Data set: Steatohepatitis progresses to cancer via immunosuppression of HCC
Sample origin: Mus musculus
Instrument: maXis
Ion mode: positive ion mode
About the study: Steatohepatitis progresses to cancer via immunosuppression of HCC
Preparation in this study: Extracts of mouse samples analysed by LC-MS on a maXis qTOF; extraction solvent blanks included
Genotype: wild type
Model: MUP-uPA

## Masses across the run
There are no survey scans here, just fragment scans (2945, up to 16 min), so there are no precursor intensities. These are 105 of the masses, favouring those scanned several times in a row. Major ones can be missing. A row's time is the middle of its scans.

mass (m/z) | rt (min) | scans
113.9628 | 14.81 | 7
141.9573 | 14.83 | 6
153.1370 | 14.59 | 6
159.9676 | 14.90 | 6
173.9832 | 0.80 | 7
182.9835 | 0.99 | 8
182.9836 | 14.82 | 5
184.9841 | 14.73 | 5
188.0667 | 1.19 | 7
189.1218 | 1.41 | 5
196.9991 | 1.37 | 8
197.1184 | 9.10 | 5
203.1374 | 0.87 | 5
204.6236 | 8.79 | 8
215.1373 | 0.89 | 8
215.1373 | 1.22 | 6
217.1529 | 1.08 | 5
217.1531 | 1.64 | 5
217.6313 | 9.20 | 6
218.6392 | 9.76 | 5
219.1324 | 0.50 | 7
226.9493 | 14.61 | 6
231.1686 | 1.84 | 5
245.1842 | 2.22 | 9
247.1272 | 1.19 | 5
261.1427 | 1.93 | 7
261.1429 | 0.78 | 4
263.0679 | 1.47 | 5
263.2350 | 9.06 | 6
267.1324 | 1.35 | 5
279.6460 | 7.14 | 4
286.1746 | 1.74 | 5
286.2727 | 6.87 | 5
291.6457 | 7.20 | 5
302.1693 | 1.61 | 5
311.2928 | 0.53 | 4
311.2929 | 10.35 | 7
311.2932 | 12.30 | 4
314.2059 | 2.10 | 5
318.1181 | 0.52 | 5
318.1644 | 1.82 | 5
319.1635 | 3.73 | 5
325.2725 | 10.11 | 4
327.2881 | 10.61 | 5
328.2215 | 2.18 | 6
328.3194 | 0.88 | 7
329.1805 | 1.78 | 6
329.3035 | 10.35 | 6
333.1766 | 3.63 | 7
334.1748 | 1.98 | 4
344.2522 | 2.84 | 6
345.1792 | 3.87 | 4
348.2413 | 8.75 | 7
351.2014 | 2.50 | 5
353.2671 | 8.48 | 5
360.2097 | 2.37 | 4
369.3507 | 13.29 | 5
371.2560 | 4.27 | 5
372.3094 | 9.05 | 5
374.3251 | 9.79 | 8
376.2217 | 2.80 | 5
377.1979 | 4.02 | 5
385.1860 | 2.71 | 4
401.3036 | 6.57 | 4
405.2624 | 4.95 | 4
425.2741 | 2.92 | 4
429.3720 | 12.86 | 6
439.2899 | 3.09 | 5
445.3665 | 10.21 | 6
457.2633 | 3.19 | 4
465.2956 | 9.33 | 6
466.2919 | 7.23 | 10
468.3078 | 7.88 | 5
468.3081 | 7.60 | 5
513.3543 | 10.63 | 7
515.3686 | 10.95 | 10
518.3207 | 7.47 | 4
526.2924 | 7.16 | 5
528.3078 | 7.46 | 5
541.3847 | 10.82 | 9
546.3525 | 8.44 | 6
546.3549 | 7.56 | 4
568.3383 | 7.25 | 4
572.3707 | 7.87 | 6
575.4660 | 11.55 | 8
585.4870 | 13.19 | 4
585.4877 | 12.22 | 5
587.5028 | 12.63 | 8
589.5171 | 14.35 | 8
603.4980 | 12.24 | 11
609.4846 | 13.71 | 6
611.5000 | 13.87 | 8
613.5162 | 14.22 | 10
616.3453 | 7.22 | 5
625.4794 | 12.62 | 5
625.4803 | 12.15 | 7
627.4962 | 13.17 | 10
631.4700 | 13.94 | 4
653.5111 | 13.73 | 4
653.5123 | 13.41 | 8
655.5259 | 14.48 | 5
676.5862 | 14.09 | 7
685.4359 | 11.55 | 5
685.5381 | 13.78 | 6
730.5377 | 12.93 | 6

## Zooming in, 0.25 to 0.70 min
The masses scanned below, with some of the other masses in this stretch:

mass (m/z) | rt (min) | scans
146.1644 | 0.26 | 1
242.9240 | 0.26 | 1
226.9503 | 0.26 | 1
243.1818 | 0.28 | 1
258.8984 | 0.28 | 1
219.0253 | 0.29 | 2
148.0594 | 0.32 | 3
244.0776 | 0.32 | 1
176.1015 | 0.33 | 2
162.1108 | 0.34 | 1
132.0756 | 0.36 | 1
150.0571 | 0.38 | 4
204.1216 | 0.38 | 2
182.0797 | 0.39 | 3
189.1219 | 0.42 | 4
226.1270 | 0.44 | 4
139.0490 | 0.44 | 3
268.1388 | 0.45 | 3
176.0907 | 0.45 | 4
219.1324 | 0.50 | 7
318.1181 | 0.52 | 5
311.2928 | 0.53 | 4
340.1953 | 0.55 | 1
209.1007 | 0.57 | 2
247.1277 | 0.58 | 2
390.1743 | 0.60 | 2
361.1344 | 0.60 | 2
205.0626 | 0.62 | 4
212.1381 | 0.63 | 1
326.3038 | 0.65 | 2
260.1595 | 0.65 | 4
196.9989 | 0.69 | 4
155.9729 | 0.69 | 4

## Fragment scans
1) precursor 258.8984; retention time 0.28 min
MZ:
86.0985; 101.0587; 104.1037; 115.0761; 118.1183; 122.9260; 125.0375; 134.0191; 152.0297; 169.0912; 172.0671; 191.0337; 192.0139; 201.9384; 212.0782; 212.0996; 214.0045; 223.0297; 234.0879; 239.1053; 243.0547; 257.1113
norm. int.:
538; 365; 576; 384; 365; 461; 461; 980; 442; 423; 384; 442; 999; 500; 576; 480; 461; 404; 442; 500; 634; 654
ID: Likely inorganic or metal-containing ion. A better scan would help confirm this. (p = 0.78)

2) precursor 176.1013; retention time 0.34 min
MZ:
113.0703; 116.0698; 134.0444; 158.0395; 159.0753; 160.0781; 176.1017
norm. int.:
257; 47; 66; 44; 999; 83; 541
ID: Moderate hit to Citrulline, NC(=O)NCCCC(N)C(=O)O; C6H13N3O3 as [M+H]+. The formula is firmer than the structure. Belongs to Organic acids and derivatives / Carboxylic acids and derivatives.
Peaks: 113.0703 C5H9N2O+ (loss of CH5NO2) | 116.0698 C5H10NO2+ (loss of CH4N2O) | 159.0753 C6H11N2O3+ (loss of NH3) | 176.1017 C6H14N3O3+ precursor

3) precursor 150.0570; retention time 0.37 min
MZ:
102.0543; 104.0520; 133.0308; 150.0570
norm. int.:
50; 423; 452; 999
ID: Methionine, CSCCC(N)C(=O)O; C5H11NO2S, [M+H]+. No standard was run. (p = 0.91). Class: Carboxylic acids and derivatives.
Possible structures for C5H11NO2S [M+H]+ (probability): Methionine, CSCCC(N)C(=O)O (91%) | none of these (9%)
Peaks: 102.0543 C4H8NO2+ (loss of CH4S) | 104.0520 C4H10NS+ (loss of CH2O2) | 133.0308 C5H9O2S+ (loss of NH3) | 150.0570 C5H12NO2S+ precursor

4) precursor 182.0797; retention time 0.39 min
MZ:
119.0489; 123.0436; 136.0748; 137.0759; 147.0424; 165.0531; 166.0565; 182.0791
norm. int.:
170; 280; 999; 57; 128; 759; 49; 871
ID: Tyrosine, C9H11NO3, [M+H]+, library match (level 2). SMILES NC(Cc1ccc(O)cc1)C(=O)O. Belongs to Organic acids and derivatives > Carboxylic acids and derivatives.
Peaks: 119.0489 C8H7O+ (loss of CH5NO2) | 123.0436 C7H7O2+ (loss of C2H5NO) | 136.0748 C8H10NO+ (loss of CH2O2) | 147.0424 C9H7O2+ (loss of H2O + NH3) | 165.0531 C9H9O3+ (loss of NH3) | 182.0791 C9H12NO3+ precursor

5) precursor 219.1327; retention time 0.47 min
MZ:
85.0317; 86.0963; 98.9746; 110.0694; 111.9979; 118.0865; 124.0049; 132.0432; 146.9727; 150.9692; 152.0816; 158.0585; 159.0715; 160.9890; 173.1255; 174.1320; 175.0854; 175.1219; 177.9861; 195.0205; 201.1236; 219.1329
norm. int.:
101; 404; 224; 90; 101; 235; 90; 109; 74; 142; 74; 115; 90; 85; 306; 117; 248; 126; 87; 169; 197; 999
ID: Ion formula probably C9H19N2O4+.

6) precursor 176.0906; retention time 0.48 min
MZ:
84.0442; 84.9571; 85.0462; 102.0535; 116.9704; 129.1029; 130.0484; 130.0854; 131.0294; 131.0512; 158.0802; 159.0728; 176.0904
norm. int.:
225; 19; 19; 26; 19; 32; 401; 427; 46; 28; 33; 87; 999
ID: Tentatively Poly(gamma-ethyl L-glutamate), CCOC(=O)CCC(N)C(=O)O (C7H13NO4, [M+H]+). (p = 0.68). Class: Carboxylic acids and derivatives.
Possible structures for C7H13NO4 [M+H]+ (probability): Poly(gamma-ethyl L-glutamate), CCOC(=O)CCC(N)C(=O)O (68%) | none of these (32%)
Peaks: 84.0442 C4H6NO+ (loss of C3H8O3) | 102.0535 C4H8NO2+ (loss of C3H6O2) | 130.0484 C5H8NO3+ (loss of C2H6O) | 130.0854 C6H12NO2+ (loss of CH2O2) | 158.0802 C7H12NO3+ (loss of H2O) | 176.0904 C7H14NO4+ precursor

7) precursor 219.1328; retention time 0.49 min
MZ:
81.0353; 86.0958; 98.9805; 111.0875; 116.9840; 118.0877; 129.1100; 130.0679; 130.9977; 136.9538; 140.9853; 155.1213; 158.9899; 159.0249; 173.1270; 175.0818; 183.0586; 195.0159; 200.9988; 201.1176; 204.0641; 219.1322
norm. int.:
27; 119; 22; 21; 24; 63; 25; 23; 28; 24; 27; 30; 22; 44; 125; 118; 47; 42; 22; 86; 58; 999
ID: Ion formula probably C9H19N2O4+.

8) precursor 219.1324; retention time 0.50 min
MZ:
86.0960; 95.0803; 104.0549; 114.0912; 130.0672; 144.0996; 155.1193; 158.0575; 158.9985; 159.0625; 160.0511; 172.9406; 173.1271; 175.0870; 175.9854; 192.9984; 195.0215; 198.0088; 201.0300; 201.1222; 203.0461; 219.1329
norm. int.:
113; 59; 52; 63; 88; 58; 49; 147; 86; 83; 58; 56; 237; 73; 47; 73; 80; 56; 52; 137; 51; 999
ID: The ion is C9H19N2O4+. A better scan would help confirm this.

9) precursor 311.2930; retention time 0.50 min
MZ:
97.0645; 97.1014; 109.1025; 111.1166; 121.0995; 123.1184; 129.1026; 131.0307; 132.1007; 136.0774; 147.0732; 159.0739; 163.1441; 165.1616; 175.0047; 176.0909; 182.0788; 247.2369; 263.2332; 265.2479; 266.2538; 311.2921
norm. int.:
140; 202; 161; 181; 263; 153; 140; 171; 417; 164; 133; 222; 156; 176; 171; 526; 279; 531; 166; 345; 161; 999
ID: Small ions: 111.1166 C8H15+, 97.1014 C7H13+. No confident formula. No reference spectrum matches.

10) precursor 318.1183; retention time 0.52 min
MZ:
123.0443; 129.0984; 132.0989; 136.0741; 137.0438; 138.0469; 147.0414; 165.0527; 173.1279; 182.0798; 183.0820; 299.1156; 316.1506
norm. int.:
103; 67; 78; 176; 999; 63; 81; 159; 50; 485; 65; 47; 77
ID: No confident formula. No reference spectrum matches.

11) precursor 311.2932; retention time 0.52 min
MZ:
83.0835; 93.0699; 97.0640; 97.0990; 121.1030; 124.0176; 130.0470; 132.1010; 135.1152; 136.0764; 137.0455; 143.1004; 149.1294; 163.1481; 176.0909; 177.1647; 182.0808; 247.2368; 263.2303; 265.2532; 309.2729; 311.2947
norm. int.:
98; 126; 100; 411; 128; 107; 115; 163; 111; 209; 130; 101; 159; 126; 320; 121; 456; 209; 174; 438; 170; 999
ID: Mass differences fit C2H6O to 265.2532. Small ions: 97.0990 C7H13+, 93.0699 C7H9+, 83.0835 C6H11+. No confident formula. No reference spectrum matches.

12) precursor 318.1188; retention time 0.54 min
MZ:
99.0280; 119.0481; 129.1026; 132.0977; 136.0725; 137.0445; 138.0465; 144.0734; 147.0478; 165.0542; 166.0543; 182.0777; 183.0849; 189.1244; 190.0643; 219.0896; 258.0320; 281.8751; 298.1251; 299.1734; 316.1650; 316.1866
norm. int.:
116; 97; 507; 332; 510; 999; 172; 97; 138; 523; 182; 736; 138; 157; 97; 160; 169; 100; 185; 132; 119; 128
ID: No confident formula. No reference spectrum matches.

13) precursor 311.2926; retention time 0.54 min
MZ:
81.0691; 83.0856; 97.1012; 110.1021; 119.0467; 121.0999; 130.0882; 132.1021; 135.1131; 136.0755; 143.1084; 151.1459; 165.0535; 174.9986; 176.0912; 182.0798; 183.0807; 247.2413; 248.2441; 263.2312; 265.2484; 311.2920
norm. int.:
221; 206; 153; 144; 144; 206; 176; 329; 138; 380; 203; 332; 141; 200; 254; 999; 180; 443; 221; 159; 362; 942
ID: Ion formula probably C20H39O2+. Some main peaks are unassigned, so the spectrum may be mixed.

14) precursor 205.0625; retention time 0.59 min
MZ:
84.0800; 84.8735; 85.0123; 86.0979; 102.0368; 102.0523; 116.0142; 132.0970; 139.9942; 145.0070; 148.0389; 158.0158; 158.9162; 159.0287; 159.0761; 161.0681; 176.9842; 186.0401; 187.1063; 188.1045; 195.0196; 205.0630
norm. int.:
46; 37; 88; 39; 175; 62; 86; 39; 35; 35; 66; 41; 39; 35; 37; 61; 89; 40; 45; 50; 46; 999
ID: The ion is C7H13N2O3S+. A better scan would help confirm this.

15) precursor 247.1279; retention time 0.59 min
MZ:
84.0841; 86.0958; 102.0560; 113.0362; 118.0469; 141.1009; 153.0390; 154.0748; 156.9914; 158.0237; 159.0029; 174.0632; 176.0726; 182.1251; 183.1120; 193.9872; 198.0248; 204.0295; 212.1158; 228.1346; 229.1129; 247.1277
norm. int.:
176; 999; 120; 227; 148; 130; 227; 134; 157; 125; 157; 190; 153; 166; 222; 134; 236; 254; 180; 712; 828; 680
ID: Ion formula probably C10H19N2O5+. A better scan would help confirm this. Some main peaks are unassigned, so the spectrum may be mixed.

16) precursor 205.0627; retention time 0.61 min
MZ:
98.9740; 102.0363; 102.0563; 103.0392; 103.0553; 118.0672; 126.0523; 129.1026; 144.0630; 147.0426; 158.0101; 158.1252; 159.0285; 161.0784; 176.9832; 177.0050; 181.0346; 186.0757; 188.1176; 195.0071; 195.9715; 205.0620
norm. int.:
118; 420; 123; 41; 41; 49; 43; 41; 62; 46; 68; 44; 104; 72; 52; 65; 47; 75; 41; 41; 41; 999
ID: The ion is C7H13N2O3S+. A better scan would help confirm this.

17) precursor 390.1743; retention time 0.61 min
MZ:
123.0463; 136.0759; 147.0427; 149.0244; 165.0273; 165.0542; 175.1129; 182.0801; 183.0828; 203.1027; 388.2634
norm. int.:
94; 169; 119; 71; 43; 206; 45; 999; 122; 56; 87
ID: Ion formula probably C17H28NO9+. (p = 0.56).
Peaks: 136.0759 C8H10NO+ | 147.0427 C9H7O2+ | 165.0542 C9H9O3+ | 182.0801 C9H12NO3+

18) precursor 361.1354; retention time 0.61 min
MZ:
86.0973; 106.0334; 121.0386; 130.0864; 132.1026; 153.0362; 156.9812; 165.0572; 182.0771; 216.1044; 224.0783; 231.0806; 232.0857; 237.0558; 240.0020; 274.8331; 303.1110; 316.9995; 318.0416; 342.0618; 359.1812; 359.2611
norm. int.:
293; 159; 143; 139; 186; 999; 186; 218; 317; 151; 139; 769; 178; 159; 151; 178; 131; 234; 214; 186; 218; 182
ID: Small ions: 132.1026 C6H14NO2+, 86.0973 C5H12N+. Often a marker: 86.0973 (leucine or isoleucine immonium); isomers are possible. No confident formula. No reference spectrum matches.

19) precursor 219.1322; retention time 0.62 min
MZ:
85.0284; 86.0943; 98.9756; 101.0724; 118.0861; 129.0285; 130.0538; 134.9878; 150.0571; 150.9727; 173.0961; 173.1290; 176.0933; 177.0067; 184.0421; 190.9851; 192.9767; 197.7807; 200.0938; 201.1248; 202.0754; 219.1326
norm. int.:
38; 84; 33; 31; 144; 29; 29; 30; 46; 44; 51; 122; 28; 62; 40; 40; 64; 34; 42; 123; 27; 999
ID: Ion formula probably C9H19N2O4+.

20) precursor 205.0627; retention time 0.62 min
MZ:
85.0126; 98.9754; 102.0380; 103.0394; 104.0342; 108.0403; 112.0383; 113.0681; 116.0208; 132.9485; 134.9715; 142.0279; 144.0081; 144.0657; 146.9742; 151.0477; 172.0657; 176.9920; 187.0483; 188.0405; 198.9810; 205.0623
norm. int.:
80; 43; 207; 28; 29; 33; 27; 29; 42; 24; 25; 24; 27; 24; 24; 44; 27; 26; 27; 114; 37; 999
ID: Likely formula C7H12N2O3S ([M+H]+, ion C7H13N2O3S+).

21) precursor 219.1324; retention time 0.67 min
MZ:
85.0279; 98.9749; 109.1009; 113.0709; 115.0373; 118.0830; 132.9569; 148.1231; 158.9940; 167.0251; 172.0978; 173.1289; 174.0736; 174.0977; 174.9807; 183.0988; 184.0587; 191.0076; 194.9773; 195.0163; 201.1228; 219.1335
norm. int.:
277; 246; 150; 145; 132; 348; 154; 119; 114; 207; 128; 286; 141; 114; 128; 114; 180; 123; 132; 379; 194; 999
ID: The ion is C9H19N2O4+. A better scan would help confirm this.

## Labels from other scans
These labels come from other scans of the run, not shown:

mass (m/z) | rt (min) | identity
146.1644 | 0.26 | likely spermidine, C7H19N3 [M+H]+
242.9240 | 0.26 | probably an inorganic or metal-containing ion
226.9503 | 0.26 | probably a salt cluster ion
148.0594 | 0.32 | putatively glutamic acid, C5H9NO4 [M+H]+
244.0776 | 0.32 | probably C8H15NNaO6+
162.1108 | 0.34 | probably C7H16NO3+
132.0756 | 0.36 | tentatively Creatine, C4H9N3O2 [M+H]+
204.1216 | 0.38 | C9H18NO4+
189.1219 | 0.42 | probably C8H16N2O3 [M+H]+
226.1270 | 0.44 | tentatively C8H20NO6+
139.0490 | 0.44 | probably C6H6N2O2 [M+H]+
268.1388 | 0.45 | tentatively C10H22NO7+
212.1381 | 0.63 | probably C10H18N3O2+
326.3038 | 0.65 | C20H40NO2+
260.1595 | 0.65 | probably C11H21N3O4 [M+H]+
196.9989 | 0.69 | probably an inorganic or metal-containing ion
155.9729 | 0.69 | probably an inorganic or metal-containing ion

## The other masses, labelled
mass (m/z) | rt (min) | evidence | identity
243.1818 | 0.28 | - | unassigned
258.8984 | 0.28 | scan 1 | probably an inorganic or metal-containing ion
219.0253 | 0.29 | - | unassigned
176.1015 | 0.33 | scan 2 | tentatively Citrulline or an isomer, C6H13N3O3 [M+H]+
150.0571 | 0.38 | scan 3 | Methionine, C5H11NO2S [M+H]+
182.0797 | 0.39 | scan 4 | putatively Tyrosine, C9H11NO3 [M+H]+
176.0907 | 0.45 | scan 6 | tentatively Poly(gamma-ethyl L-glutamate), C7H13NO4 [M+H]+
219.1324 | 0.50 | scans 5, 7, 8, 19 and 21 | tentatively C9H19N2O4+
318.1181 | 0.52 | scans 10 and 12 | unassigned
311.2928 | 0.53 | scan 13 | tentatively C20H39O2+ (the spectrum may be mixed)
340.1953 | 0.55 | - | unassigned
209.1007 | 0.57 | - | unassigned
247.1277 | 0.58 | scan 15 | tentatively C10H19N2O5+ (the spectrum may be mixed)
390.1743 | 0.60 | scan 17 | tentatively C17H28NO9+
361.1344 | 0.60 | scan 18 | unassigned
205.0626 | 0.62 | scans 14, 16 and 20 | probably C7H12N2O3S [M+H]+